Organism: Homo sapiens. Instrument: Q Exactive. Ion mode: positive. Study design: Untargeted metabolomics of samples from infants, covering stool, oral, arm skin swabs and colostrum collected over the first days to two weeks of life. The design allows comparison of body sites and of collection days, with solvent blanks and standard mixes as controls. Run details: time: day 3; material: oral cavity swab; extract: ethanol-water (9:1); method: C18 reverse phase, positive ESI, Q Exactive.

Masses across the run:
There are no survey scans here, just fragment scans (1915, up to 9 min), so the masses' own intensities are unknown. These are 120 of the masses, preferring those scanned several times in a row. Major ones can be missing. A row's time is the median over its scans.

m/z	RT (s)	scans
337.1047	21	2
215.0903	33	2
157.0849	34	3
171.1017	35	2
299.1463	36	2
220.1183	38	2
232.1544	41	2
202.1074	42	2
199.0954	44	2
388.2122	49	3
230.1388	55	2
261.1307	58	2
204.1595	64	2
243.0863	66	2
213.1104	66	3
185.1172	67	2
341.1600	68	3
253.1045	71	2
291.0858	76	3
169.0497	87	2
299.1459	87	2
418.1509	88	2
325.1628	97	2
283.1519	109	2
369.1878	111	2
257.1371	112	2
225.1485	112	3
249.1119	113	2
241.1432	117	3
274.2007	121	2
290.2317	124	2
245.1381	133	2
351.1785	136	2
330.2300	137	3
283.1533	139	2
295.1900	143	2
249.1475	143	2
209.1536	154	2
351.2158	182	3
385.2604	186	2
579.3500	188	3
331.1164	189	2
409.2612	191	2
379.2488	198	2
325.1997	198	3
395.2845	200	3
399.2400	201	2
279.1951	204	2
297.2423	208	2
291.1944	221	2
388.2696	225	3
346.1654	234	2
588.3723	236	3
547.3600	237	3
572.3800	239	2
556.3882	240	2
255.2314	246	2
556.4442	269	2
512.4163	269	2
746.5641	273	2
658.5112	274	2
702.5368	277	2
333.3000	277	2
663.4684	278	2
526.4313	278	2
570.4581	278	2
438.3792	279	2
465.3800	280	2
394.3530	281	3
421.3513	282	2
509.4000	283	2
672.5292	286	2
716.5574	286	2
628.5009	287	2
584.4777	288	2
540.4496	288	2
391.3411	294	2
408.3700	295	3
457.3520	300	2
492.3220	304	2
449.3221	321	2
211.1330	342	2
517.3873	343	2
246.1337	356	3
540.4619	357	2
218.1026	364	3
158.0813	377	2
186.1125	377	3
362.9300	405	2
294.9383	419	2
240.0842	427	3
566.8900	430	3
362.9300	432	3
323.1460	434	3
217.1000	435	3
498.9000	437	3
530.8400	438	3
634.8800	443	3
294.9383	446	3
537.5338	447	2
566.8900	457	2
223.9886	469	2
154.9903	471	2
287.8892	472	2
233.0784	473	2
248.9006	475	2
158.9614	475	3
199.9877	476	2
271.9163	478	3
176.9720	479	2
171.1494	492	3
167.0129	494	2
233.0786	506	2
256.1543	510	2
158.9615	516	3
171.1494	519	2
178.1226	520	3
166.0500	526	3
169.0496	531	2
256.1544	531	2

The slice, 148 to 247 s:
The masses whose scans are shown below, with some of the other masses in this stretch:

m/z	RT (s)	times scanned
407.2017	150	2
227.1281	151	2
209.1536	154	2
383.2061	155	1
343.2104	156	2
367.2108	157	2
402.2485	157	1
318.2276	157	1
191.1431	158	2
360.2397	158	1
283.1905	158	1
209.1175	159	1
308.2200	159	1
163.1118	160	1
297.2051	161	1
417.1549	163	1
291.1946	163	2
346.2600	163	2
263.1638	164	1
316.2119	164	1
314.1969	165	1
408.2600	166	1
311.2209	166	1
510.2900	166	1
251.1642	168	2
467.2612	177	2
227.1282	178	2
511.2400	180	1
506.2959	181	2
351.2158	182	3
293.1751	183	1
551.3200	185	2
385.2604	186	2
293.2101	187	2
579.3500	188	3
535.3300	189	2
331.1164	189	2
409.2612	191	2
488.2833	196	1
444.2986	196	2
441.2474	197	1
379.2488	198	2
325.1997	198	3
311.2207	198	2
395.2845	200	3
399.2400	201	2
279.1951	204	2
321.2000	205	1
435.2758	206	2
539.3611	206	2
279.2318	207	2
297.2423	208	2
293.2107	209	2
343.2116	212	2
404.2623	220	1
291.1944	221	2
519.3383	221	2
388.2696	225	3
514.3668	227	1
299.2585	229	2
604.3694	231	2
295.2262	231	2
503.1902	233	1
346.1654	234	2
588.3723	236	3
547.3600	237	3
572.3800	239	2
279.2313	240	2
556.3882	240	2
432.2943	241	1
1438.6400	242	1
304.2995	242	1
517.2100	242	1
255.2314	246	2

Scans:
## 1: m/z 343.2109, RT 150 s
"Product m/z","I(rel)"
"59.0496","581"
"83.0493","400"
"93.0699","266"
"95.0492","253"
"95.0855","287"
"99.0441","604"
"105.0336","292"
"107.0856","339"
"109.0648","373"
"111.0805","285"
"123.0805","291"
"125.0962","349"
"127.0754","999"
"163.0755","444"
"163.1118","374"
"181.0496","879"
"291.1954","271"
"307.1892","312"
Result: Ion C18H31O6+, likely [M+H]+ of C18H30O6; structure open. Confidence 0.80.
Peaks:
- 59.0496 = C3H7O+
- 83.0493 = C5H7O+
- 93.0699 = C7H9+
- 95.0492 = C6H7O+
- 95.0855 = C7H11+
- 99.0441 = C5H7O2+
- 105.0336 = C7H5O+
- 107.0856 = C8H11+
- 109.0648 = C7H9O+
- 111.0805 = C7H11O+
- 127.0754 = C7H11O2+
- 163.0755 = C10H11O2+
- 163.1118 = C11H15O+
- 181.0496 = C9H9O4+
- 307.1892 = C18H27O4+ (loss of 2 H2O)

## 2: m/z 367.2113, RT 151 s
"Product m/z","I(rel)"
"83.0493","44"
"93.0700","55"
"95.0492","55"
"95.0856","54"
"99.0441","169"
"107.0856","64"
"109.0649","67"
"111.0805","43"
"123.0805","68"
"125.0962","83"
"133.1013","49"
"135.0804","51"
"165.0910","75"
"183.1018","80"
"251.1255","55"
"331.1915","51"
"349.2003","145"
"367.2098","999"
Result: Ion formula probably C18H32NaO6+. Confidence 0.77.
Peaks:
- 83.0493 = C5H7O+
- 93.0700 = C7H9+
- 95.0492 = C6H7O+
- 95.0856 = C7H11+
- 99.0441 = C5H7O2+
- 107.0856 = C8H11+
- 109.0649 = C7H9O+
- 111.0805 = C7H11O+
- 133.1013 = C10H13+
- 165.0910 = C10H13O2+
- 183.1018 = C10H15O3+
- 251.1255 = C12H20NaO4+
- 349.2003 = C18H30NaO5+ (loss of H2O)
- 367.2098 = precursor

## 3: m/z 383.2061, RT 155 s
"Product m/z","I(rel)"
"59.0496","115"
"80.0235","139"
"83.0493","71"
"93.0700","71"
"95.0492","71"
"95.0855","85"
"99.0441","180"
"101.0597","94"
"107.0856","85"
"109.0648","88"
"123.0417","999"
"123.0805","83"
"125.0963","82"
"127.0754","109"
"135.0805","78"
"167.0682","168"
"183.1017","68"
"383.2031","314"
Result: Ion formula probably C20H31O7+. This ion alone may not settle the call. Much of the strong signal is not assigned to this ion.

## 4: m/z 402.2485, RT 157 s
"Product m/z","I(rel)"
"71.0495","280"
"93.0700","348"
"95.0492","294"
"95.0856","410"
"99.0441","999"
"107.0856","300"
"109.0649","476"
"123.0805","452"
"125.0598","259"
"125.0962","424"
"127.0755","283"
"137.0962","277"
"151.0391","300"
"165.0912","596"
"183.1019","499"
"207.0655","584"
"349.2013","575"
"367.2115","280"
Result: Ion C20H36NO7+, likely [M+NH4]+ of C20H32O7; structure open. Confidence 0.98.
Peaks:
- 71.0495 = C4H7O+
- 93.0700 = C7H9+
- 95.0492 = C6H7O+
- 95.0856 = C7H11+
- 99.0441 = C5H7O2+
- 107.0856 = C8H11+
- 109.0649 = C7H9O+
- 125.0598 = C7H9O2+
- 127.0755 = C7H11O2+
- 137.0962 = C9H13O+
- 151.0391 = C8H7O3+
- 165.0912 = C10H13O2+
- 183.1019 = C10H15O3+
- 207.0655 = C11H11O4+
- 349.2013 = C20H29O5+ (loss of 2 H2O + NH3)
- 367.2115 = C20H31O6+ (loss of H2O + NH3)

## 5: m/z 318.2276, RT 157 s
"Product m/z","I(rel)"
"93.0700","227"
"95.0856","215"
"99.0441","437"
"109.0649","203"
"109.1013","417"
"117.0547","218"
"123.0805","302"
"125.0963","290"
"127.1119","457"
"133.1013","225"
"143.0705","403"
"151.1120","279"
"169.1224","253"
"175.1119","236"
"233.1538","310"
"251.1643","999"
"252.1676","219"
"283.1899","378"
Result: Ion C16H32NO5+, likely [M+NH4]+ of C16H28O5; structure open. Confidence 0.95.
Peaks:
- 93.0700 = C7H9+
- 95.0856 = C7H11+
- 99.0441 = C5H7O2+
- 109.0649 = C7H9O+
- 109.1013 = C8H13+
- 117.0547 = C5H9O3+
- 127.1119 = C8H15O+
- 133.1013 = C10H13+
- 143.0705 = C7H11O3+
- 151.1120 = C10H15O+
- 169.1224 = C10H17O2+
- 233.1538 = C15H21O2+
- 251.1643 = C15H23O3+
- 283.1899 = C16H27O4+ (loss of H2O + NH3)

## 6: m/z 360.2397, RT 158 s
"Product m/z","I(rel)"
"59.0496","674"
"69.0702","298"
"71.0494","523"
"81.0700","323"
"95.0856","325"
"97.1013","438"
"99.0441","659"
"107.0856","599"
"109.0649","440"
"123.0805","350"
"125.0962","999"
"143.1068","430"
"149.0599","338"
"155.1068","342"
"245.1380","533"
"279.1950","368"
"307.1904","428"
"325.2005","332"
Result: Ion C18H34NO6+, likely [M+NH4]+ of C18H30O6; structure open. Confidence 0.97.
Peaks:
- 59.0496 = C3H7O+
- 69.0702 = C5H9+
- 71.0494 = C4H7O+
- 81.0700 = C6H9+
- 95.0856 = C7H11+
- 97.1013 = C7H13+
- 99.0441 = C5H7O2+
- 107.0856 = C8H11+
- 109.0649 = C7H9O+
- 143.1068 = C8H15O2+
- 149.0599 = C9H9O2+
- 155.1068 = C9H15O2+
- 245.1380 = C12H21O5+
- 279.1950 = C17H27O3+
- 307.1904 = C18H27O4+ (loss of 2 H2O + NH3)
- 325.2005 = C18H29O5+ (loss of H2O + NH3)

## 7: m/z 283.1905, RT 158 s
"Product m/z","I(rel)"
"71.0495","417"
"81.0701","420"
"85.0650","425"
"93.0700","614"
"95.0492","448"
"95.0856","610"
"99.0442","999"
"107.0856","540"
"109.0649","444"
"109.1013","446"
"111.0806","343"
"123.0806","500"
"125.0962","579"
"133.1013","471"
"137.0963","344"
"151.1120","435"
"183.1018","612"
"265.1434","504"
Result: Appears at about the same time as scan 5, and together they fit one molecule, C16H28O5, as [M+NH4]+ there and [M+H-H2O]+ here. That would make the ion C16H27O4+.
Peaks:
- 71.0495 = C4H7O+
- 81.0701 = C6H9+
- 85.0650 = C5H9O+
- 93.0700 = C7H9+
- 95.0492 = C6H7O+
- 95.0856 = C7H11+
- 99.0442 = C5H7O2+
- 107.0856 = C8H11+
- 109.0649 = C7H9O+
- 109.1013 = C8H13+
- 111.0806 = C7H11O+
- 133.1013 = C10H13+
- 137.0963 = C9H13O+
- 151.1120 = C10H15O+
- 183.1018 = C10H15O3+

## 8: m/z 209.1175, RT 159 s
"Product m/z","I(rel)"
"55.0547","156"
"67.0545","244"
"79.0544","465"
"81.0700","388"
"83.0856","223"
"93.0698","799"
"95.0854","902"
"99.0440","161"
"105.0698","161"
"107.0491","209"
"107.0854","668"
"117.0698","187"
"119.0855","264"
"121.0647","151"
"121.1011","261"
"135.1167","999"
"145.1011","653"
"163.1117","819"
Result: Composition C12H17O3+; not identified further. Confidence 1.00.
Peaks:
- 55.0547 = C4H7+
- 67.0545 = C5H7+
- 79.0544 = C6H7+
- 81.0700 = C6H9+
- 83.0856 = C6H11+
- 93.0698 = C7H9+
- 95.0854 = C7H11+
- 99.0440 = C5H7O2+
- 105.0698 = C8H9+
- 107.0491 = C7H7O+
- 107.0854 = C8H11+
- 117.0698 = C9H9+ (loss of C3H8O3)
- 119.0855 = C9H11+ (loss of C3H6O3)
- 121.0647 = C8H9O+ (loss of C4H8O2)
- 135.1167 = C10H15+ (loss of C2H2O3)
- 145.1011 = C11H13+ (loss of CH2O2 + H2O)
- 163.1117 = C11H15O+ (loss of CH2O2)

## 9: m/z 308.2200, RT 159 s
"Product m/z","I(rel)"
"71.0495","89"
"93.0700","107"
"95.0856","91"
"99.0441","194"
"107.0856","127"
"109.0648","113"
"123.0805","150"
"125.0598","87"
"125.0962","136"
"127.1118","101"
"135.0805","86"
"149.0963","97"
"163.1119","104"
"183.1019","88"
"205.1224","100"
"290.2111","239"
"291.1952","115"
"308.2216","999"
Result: Composition C18H30NO3+; not identified further. Confidence 0.99.
Peaks:
- 71.0495 = C4H7O+
- 93.0700 = C7H9+
- 95.0856 = C7H11+
- 99.0441 = C5H7O2+
- 107.0856 = C8H11+
- 109.0648 = C7H9O+
- 125.0598 = C7H9O2+
- 127.1118 = C8H15O+
- 149.0963 = C10H13O+
- 163.1119 = C11H15O+
- 183.1019 = C10H15O3+
- 205.1224 = C13H17O2+
- 290.2111 = C18H28NO2+ (loss of H2O)
- 291.1952 = C18H27O3+ (loss of NH3)
- 308.2216 = precursor

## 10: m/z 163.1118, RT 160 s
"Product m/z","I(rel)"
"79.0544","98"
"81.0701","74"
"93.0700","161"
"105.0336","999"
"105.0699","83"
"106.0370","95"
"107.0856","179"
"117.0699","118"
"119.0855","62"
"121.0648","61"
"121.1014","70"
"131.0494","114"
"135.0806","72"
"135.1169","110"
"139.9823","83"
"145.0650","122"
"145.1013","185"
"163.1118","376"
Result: Composition C11H15O+; not identified further. Confidence 1.00.
Peaks:
- 79.0544 = C6H7+ (loss of C5H8O)
- 81.0701 = C6H9+ (loss of C5H6O)
- 93.0700 = C7H9+ (loss of C4H6O)
- 105.0336 = C7H5O+ (loss of C4H10)
- 105.0699 = C8H9+ (loss of C3H6O)
- 107.0856 = C8H11+ (loss of C3H4O)
- 117.0699 = C9H9+ (loss of C2H6O)
- 119.0855 = C9H11+ (loss of C2H4O)
- 121.0648 = C8H9O+ (loss of C3H6)
- 135.1169 = C10H15+ (loss of CO)
- 145.1013 = C11H13+ (loss of H2O)
- 163.1118 = precursor

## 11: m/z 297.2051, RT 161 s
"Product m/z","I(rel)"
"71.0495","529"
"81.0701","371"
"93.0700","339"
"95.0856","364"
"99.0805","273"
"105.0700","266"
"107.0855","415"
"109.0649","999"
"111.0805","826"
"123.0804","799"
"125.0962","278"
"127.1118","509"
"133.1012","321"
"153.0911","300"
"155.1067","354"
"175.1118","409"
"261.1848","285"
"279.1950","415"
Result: Ion formula probably C17H29O4+. Confidence 0.81.
Peaks:
- 71.0495 = C4H7O+
- 81.0701 = C6H9+
- 93.0700 = C7H9+
- 95.0856 = C7H11+
- 99.0805 = C6H11O+
- 105.0700 = C8H9+
- 107.0855 = C8H11+
- 109.0649 = C7H9O+
- 111.0805 = C7H11O+
- 127.1118 = C8H15O+
- 133.1012 = C10H13+
- 153.0911 = C9H13O2+
- 155.1067 = C9H15O2+
- 261.1848 = C17H25O2+ (loss of 2 H2O)
- 279.1950 = C17H27O3+ (loss of H2O)

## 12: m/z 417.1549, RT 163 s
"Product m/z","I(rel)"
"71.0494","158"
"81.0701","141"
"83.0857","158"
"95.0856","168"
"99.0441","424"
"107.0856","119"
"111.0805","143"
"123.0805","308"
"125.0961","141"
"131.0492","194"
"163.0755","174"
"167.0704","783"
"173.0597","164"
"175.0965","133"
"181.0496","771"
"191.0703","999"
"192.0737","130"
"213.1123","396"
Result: Composition C22H25O8+; not identified further. Confidence 0.96.
Peaks:
- 71.0494 = C4H7O+
- 81.0701 = C6H9+
- 83.0857 = C6H11+
- 95.0856 = C7H11+
- 99.0441 = C5H7O2+
- 107.0856 = C8H11+
- 111.0805 = C7H11O+
- 131.0492 = C9H7O+
- 163.0755 = C10H11O2+
- 167.0704 = C9H11O3+
- 173.0597 = C11H9O2+
- 175.0965 = C8H15O4+
- 181.0496 = C9H9O4+
- 191.0703 = C11H11O3+
- 213.1123 = C11H17O4+

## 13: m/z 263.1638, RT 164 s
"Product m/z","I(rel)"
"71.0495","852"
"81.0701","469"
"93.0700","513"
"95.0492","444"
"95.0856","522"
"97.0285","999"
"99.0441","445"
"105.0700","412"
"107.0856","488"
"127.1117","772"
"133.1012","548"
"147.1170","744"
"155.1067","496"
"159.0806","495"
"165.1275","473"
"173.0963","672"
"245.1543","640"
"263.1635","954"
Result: Composition C16H23O3+; not identified further. Confidence 1.00.
Peaks:
- 71.0495 = C4H7O+
- 81.0701 = C6H9+
- 93.0700 = C7H9+
- 95.0492 = C6H7O+
- 95.0856 = C7H11+
- 97.0285 = C5H5O2+
- 99.0441 = C5H7O2+
- 105.0700 = C8H9+
- 107.0856 = C8H11+
- 127.1117 = C8H15O+
- 133.1012 = C10H13+
- 147.1170 = C11H15+
- 155.1067 = C9H15O2+
- 159.0806 = C11H11O+
- 165.1275 = C11H17O+ (loss of C5H6O2)
- 173.0963 = C12H13O+ (loss of C4H10O2)
- 245.1543 = C16H21O2+ (loss of H2O)
- 263.1635 = precursor

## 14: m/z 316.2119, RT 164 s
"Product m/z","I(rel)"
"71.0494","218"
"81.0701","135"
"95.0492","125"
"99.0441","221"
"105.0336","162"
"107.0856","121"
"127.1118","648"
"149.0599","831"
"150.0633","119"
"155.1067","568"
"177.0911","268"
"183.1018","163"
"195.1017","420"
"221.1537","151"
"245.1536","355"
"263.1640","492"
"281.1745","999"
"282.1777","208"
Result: Ion C16H30NO5+, likely [M+NH4]+ of C16H26O5; structure open. Confidence 0.96.
Peaks:
- 71.0494 = C4H7O+
- 81.0701 = C6H9+
- 95.0492 = C6H7O+
- 99.0441 = C5H7O2+
- 105.0336 = C7H5O+
- 107.0856 = C8H11+
- 127.1118 = C8H15O+
- 149.0599 = C9H9O2+
- 155.1067 = C9H15O2+
- 183.1018 = C10H15O3+
- 221.1537 = C14H21O2+
- 245.1536 = C16H21O2+
- 263.1640 = C16H23O3+ (loss of 2 H2O + NH3)
- 281.1745 = C16H25O4+ (loss of H2O + NH3)

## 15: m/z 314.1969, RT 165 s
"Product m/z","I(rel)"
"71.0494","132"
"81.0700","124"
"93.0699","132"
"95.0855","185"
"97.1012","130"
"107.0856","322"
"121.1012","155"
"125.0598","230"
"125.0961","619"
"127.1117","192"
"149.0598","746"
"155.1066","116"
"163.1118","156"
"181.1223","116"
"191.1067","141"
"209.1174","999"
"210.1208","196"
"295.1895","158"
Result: Composition C16H28NO5+; not identified further. This ion alone may not settle the call. Confidence 0.91.
Peaks:
- 71.0494 = C4H7O+
- 81.0700 = C6H9+
- 93.0699 = C7H9+
- 95.0855 = C7H11+
- 97.1012 = C7H13+
- 107.0856 = C8H11+
- 125.0598 = C7H9O2+
- 127.1117 = C8H15O+
- 149.0598 = C9H9O2+
- 155.1066 = C9H15O2+
- 163.1118 = C11H15O+
- 181.1223 = C11H17O2+
- 209.1174 = C12H17O3+

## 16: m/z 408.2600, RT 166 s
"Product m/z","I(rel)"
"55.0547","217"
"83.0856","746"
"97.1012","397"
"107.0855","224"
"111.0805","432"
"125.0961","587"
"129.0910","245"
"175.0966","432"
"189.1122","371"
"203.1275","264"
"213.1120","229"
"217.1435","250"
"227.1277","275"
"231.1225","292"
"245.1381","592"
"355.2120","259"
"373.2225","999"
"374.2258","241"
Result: Ion C19H38NO8+, likely [M+NH4]+ of C19H34O8; structure open. Confidence 0.99.
Peaks:
- 55.0547 = C4H7+
- 83.0856 = C6H11+
- 97.1012 = C7H13+
- 107.0855 = C8H11+
- 111.0805 = C7H11O+
- 129.0910 = C7H13O2+
- 175.0966 = C8H15O4+
- 189.1122 = C9H17O4+
- 203.1275 = C10H19O4+
- 213.1120 = C11H17O4+
- 217.1435 = C11H21O4+
- 231.1225 = C11H19O5+
- 245.1381 = C12H21O5+
- 355.2120 = C19H31O6+ (loss of 2 H2O + NH3)
- 373.2225 = C19H33O7+ (loss of H2O + NH3)

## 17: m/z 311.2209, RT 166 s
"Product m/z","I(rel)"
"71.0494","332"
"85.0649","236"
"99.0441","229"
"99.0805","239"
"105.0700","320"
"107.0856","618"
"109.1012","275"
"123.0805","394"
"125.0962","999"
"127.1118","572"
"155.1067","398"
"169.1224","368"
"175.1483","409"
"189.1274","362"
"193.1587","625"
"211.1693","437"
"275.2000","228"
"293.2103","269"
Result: Composition C18H31O4+; not identified further. Confidence 1.00.
Peaks:
- 71.0494 = C4H7O+
- 85.0649 = C5H9O+
- 99.0441 = C5H7O2+
- 99.0805 = C6H11O+
- 105.0700 = C8H9+
- 107.0856 = C8H11+
- 109.1012 = C8H13+
- 127.1118 = C8H15O+
- 155.1067 = C9H15O2+
- 169.1224 = C10H17O2+
- 175.1483 = C13H19+
- 193.1587 = C13H21O+
- 211.1693 = C13H23O2+
- 275.2000 = C18H27O2+ (loss of 2 H2O)
- 293.2103 = C18H29O3+ (loss of H2O)

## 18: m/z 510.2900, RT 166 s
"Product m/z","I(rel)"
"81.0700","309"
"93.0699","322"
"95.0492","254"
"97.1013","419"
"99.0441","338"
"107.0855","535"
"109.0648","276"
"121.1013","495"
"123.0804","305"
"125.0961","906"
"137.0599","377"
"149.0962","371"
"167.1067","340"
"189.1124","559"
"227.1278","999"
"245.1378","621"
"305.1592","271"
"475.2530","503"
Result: Ion C23H44NO11+, likely [M+NH4]+ of C23H40O11; structure open. Confidence 0.98.
Peaks:
- 81.0700 = C6H9+
- 93.0699 = C7H9+
- 95.0492 = C6H7O+
- 97.1013 = C7H13+
- 99.0441 = C5H7O2+
- 107.0855 = C8H11+
- 109.0648 = C7H9O+
- 137.0599 = C8H9O2+
- 149.0962 = C10H13O+
- 167.1067 = C10H15O2+
- 189.1124 = C9H17O4+
- 227.1278 = C12H19O4+
- 245.1378 = C12H21O5+
- 305.1592 = C14H25O7+
- 475.2530 = C23H39O10+ (loss of H2O + NH3)

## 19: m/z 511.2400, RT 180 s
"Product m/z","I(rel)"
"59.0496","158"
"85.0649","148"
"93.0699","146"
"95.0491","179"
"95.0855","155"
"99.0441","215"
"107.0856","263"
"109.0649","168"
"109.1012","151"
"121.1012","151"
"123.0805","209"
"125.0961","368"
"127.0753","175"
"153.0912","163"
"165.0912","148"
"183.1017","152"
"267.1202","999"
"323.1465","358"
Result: Low-mass fragments fit 109.1012 C8H13+, 109.0649 C7H9O+, 107.0856 C8H11+, 99.0441 C5H7O2+, 95.0855 C7H11+, 93.0699 C7H9+, 85.0649 C5H9O+, 59.0496 C3H7O+. Ranked ion formulas (unconfirmed): C23H35N4O9+, score 0.08.

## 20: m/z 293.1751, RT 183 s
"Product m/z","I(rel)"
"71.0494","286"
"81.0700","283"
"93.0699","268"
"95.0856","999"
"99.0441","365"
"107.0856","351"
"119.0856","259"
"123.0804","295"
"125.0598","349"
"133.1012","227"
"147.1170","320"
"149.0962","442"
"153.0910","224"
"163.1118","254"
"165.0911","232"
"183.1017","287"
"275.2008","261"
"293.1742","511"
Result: Composition C17H25O4+; not identified further. This scan alone may not settle the call. Confidence 0.96.
Peaks:
- 71.0494 = C4H7O+
- 81.0700 = C6H9+
- 93.0699 = C7H9+
- 95.0856 = C7H11+
- 99.0441 = C5H7O2+
- 107.0856 = C8H11+
- 119.0856 = C9H11+
- 125.0598 = C7H9O2+
- 133.1012 = C10H13+
- 147.1170 = C11H15+
- 149.0962 = C10H13O+
- 153.0910 = C9H13O2+
- 163.1118 = C11H15O+
- 165.0911 = C10H13O2+
- 183.1017 = C10H15O3+
- 293.1742 = precursor

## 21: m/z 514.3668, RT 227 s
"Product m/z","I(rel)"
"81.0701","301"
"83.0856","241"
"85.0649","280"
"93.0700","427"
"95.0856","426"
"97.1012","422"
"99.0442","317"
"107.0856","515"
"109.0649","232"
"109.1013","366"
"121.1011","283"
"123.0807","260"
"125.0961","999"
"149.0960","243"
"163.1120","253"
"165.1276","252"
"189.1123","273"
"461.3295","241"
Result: Low-mass fragments fit 165.1276 C11H17O+, 163.1120 C11H15O+, 109.1013 C8H13+, 109.0649 C7H9O+, 107.0856 C8H11+, 99.0442 C5H7O2+, 97.1012 C7H13+, 95.0856 C7H11+, 93.0700 C7H9+, 85.0649 C5H9O+, 83.0856 C6H11+, 81.0701 C6H9+. Ranked ion formulas (unconfirmed): C35H48NO2+, score 0.43.

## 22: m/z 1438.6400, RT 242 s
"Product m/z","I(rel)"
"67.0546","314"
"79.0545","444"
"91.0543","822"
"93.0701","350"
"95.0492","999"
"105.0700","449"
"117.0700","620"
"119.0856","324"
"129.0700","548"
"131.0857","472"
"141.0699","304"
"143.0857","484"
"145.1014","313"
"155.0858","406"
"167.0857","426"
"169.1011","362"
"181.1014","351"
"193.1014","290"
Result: Low-mass fragments fit 169.1011 C13H13+, 155.0858 C12H11+, 145.1014 C11H13+, 143.0857 C11H11+, 141.0699 C11H9+, 131.0857 C10H11+, 129.0700 C10H9+, 119.0856 C9H11+, 117.0700 C9H9+, 105.0700 C8H9+, 95.0492 C6H7O+, 93.0701 C7H9+, 91.0543 C7H7+, 79.0545 C6H7+, 67.0546 C5H7+. Commonly read as 91.0543 (benzyl or tropylium), though other structures fit.

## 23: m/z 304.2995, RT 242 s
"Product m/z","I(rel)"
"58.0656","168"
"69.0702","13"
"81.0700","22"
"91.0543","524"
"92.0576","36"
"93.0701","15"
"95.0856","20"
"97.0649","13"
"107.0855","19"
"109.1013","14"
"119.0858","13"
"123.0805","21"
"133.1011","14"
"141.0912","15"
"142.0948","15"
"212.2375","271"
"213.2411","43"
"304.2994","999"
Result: [M]+ of C21H38N; a weak lead is Benzododecinium, CCCCCCCCCCCC[N+](C)(C)Cc1ccccc1 or something close to it. Confidence 0.52. Class: Benzene and substituted derivatives.
Peaks:
- 58.0656 = C3H8N+
- 81.0700 = C6H9+
- 91.0543 = C7H7+
- 212.2375 = C14H30N+ (loss of C7H8)
- 304.2994 = precursor

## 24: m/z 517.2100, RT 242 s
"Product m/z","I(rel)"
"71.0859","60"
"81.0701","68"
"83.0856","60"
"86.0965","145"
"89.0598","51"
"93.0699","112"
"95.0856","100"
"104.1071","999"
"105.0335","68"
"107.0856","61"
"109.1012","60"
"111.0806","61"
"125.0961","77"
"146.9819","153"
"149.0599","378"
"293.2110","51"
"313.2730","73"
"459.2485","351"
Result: Low-mass fragments fit 111.0806 C7H11O+, 109.1012 C8H13+, 107.0856 C8H11+, 104.1071 C5H14NO+, 95.0856 C7H11+, 93.0699 C7H9+, 89.0598 C4H9O2+, 86.0965 C5H12N+, 83.0856 C6H11+, 81.0701 C6H9+, 71.0859 C5H11+. Commonly read as 104.1071 (choline), though other structures fit.

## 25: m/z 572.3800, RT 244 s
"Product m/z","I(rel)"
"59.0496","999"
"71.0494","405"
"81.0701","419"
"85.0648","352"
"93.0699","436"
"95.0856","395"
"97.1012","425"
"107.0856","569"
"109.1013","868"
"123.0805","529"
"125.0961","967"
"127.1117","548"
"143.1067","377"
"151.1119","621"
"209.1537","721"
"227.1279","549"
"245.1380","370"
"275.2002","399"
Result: Ion formula probably C30H54NO9+. This ion alone may not settle the call. Confidence 0.65.
Peaks:
- 59.0496 = C3H7O+
- 71.0494 = C4H7O+
- 81.0701 = C6H9+
- 85.0648 = C5H9O+
- 93.0699 = C7H9+
- 95.0856 = C7H11+
- 97.1012 = C7H13+
- 107.0856 = C8H11+
- 109.1013 = C8H13+
- 127.1117 = C8H15O+
- 143.1067 = C8H15O2+
- 151.1119 = C10H15O+
- 209.1537 = C13H21O2+
- 227.1279 = C12H19O4+
- 245.1380 = C12H21O5+
- 275.2002 = C18H27O2+

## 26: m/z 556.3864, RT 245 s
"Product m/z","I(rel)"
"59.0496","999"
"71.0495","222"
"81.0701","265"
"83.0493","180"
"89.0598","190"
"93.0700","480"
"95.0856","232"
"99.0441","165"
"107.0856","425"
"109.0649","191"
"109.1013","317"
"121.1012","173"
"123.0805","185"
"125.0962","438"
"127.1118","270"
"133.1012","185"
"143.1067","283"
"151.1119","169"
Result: Ion formula probably C30H54NO8+. This ion alone may not settle the call. Confidence 0.63.
Peaks:
- 59.0496 = C3H7O+
- 71.0495 = C4H7O+
- 81.0701 = C6H9+
- 83.0493 = C5H7O+
- 93.0700 = C7H9+
- 95.0856 = C7H11+
- 99.0441 = C5H7O2+
- 107.0856 = C8H11+
- 109.0649 = C7H9O+
- 109.1013 = C8H13+
- 127.1118 = C8H15O+
- 133.1012 = C10H13+
- 143.1067 = C8H15O2+
- 151.1119 = C10H15O+

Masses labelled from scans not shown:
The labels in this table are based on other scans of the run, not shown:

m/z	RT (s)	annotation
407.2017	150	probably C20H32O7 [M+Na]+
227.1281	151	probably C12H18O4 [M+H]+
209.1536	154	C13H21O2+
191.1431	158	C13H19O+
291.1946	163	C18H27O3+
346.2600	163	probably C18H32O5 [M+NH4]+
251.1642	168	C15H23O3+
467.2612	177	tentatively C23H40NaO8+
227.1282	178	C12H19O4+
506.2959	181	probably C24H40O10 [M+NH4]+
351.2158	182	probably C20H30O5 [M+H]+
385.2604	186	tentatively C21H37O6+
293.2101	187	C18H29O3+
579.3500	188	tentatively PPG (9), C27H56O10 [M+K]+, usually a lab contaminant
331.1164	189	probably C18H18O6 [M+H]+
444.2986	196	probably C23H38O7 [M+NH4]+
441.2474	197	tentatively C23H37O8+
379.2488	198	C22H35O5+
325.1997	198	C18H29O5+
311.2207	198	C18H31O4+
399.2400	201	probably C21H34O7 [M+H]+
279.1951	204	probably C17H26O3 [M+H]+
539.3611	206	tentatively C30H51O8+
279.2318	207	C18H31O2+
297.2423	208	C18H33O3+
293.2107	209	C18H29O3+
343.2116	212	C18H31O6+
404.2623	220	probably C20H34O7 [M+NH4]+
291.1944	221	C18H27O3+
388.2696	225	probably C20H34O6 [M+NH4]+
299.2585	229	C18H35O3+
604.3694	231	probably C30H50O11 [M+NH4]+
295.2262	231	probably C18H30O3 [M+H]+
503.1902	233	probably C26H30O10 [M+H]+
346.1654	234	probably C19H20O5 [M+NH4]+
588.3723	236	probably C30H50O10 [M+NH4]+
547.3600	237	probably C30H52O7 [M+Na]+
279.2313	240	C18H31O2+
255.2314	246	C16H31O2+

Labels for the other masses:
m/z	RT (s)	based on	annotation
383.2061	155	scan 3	tentatively C20H31O7+ (the spectrum may be mixed)
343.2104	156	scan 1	probably C18H30O6 [M+H]+
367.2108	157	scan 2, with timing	tentatively C18H32NaO6+, though it may just be [M+H-H2O]+ of the molecule that gives 402.2485 (C20H32O7)
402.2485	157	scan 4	probably C20H32O7 [M+NH4]+
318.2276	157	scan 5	probably C16H28O5 [M+NH4]+
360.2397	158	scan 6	probably C18H30O6 [M+NH4]+
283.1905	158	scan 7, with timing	probably [M+H-H2O]+ of the molecule that gives 318.2276 (C16H28O5)
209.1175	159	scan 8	C12H17O3+
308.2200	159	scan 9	C18H30NO3+
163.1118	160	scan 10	C11H15O+
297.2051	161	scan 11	tentatively C17H29O4+
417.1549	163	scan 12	C22H25O8+
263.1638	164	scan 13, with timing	probably [M+H-2H2O]+ of the molecule that gives 316.2119 (C16H26O5)
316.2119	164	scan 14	probably C16H26O5 [M+NH4]+
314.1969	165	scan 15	probably C16H28NO5+
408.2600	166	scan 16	probably C19H34O8 [M+NH4]+
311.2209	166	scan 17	C18H31O4+
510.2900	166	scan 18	probably C23H40O11 [M+NH4]+
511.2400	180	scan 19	unknown
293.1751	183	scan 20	probably C17H25O4+
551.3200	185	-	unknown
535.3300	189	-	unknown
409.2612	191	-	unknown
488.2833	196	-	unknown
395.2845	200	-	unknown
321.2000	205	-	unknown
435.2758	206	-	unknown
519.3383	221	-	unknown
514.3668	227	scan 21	unknown
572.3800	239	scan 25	tentatively C30H54NO9+
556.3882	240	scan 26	tentatively C30H54NO8+
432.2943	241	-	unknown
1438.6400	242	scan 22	unknown
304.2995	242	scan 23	tentatively Benzododecinium or an isomer, C21H38N [M]+, usually a lab contaminant
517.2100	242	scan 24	unknown

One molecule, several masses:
- At 157 s, 2 masses probably come from one molecule, C16H28O5: 318.2276 [M+NH4]+ and 283.1905 [M+H-H2O]+.
- At 164 s, 2 masses probably come from one molecule, C16H26O5: 316.2119 [M+NH4]+ and 263.1638 [M+H-2H2O]+.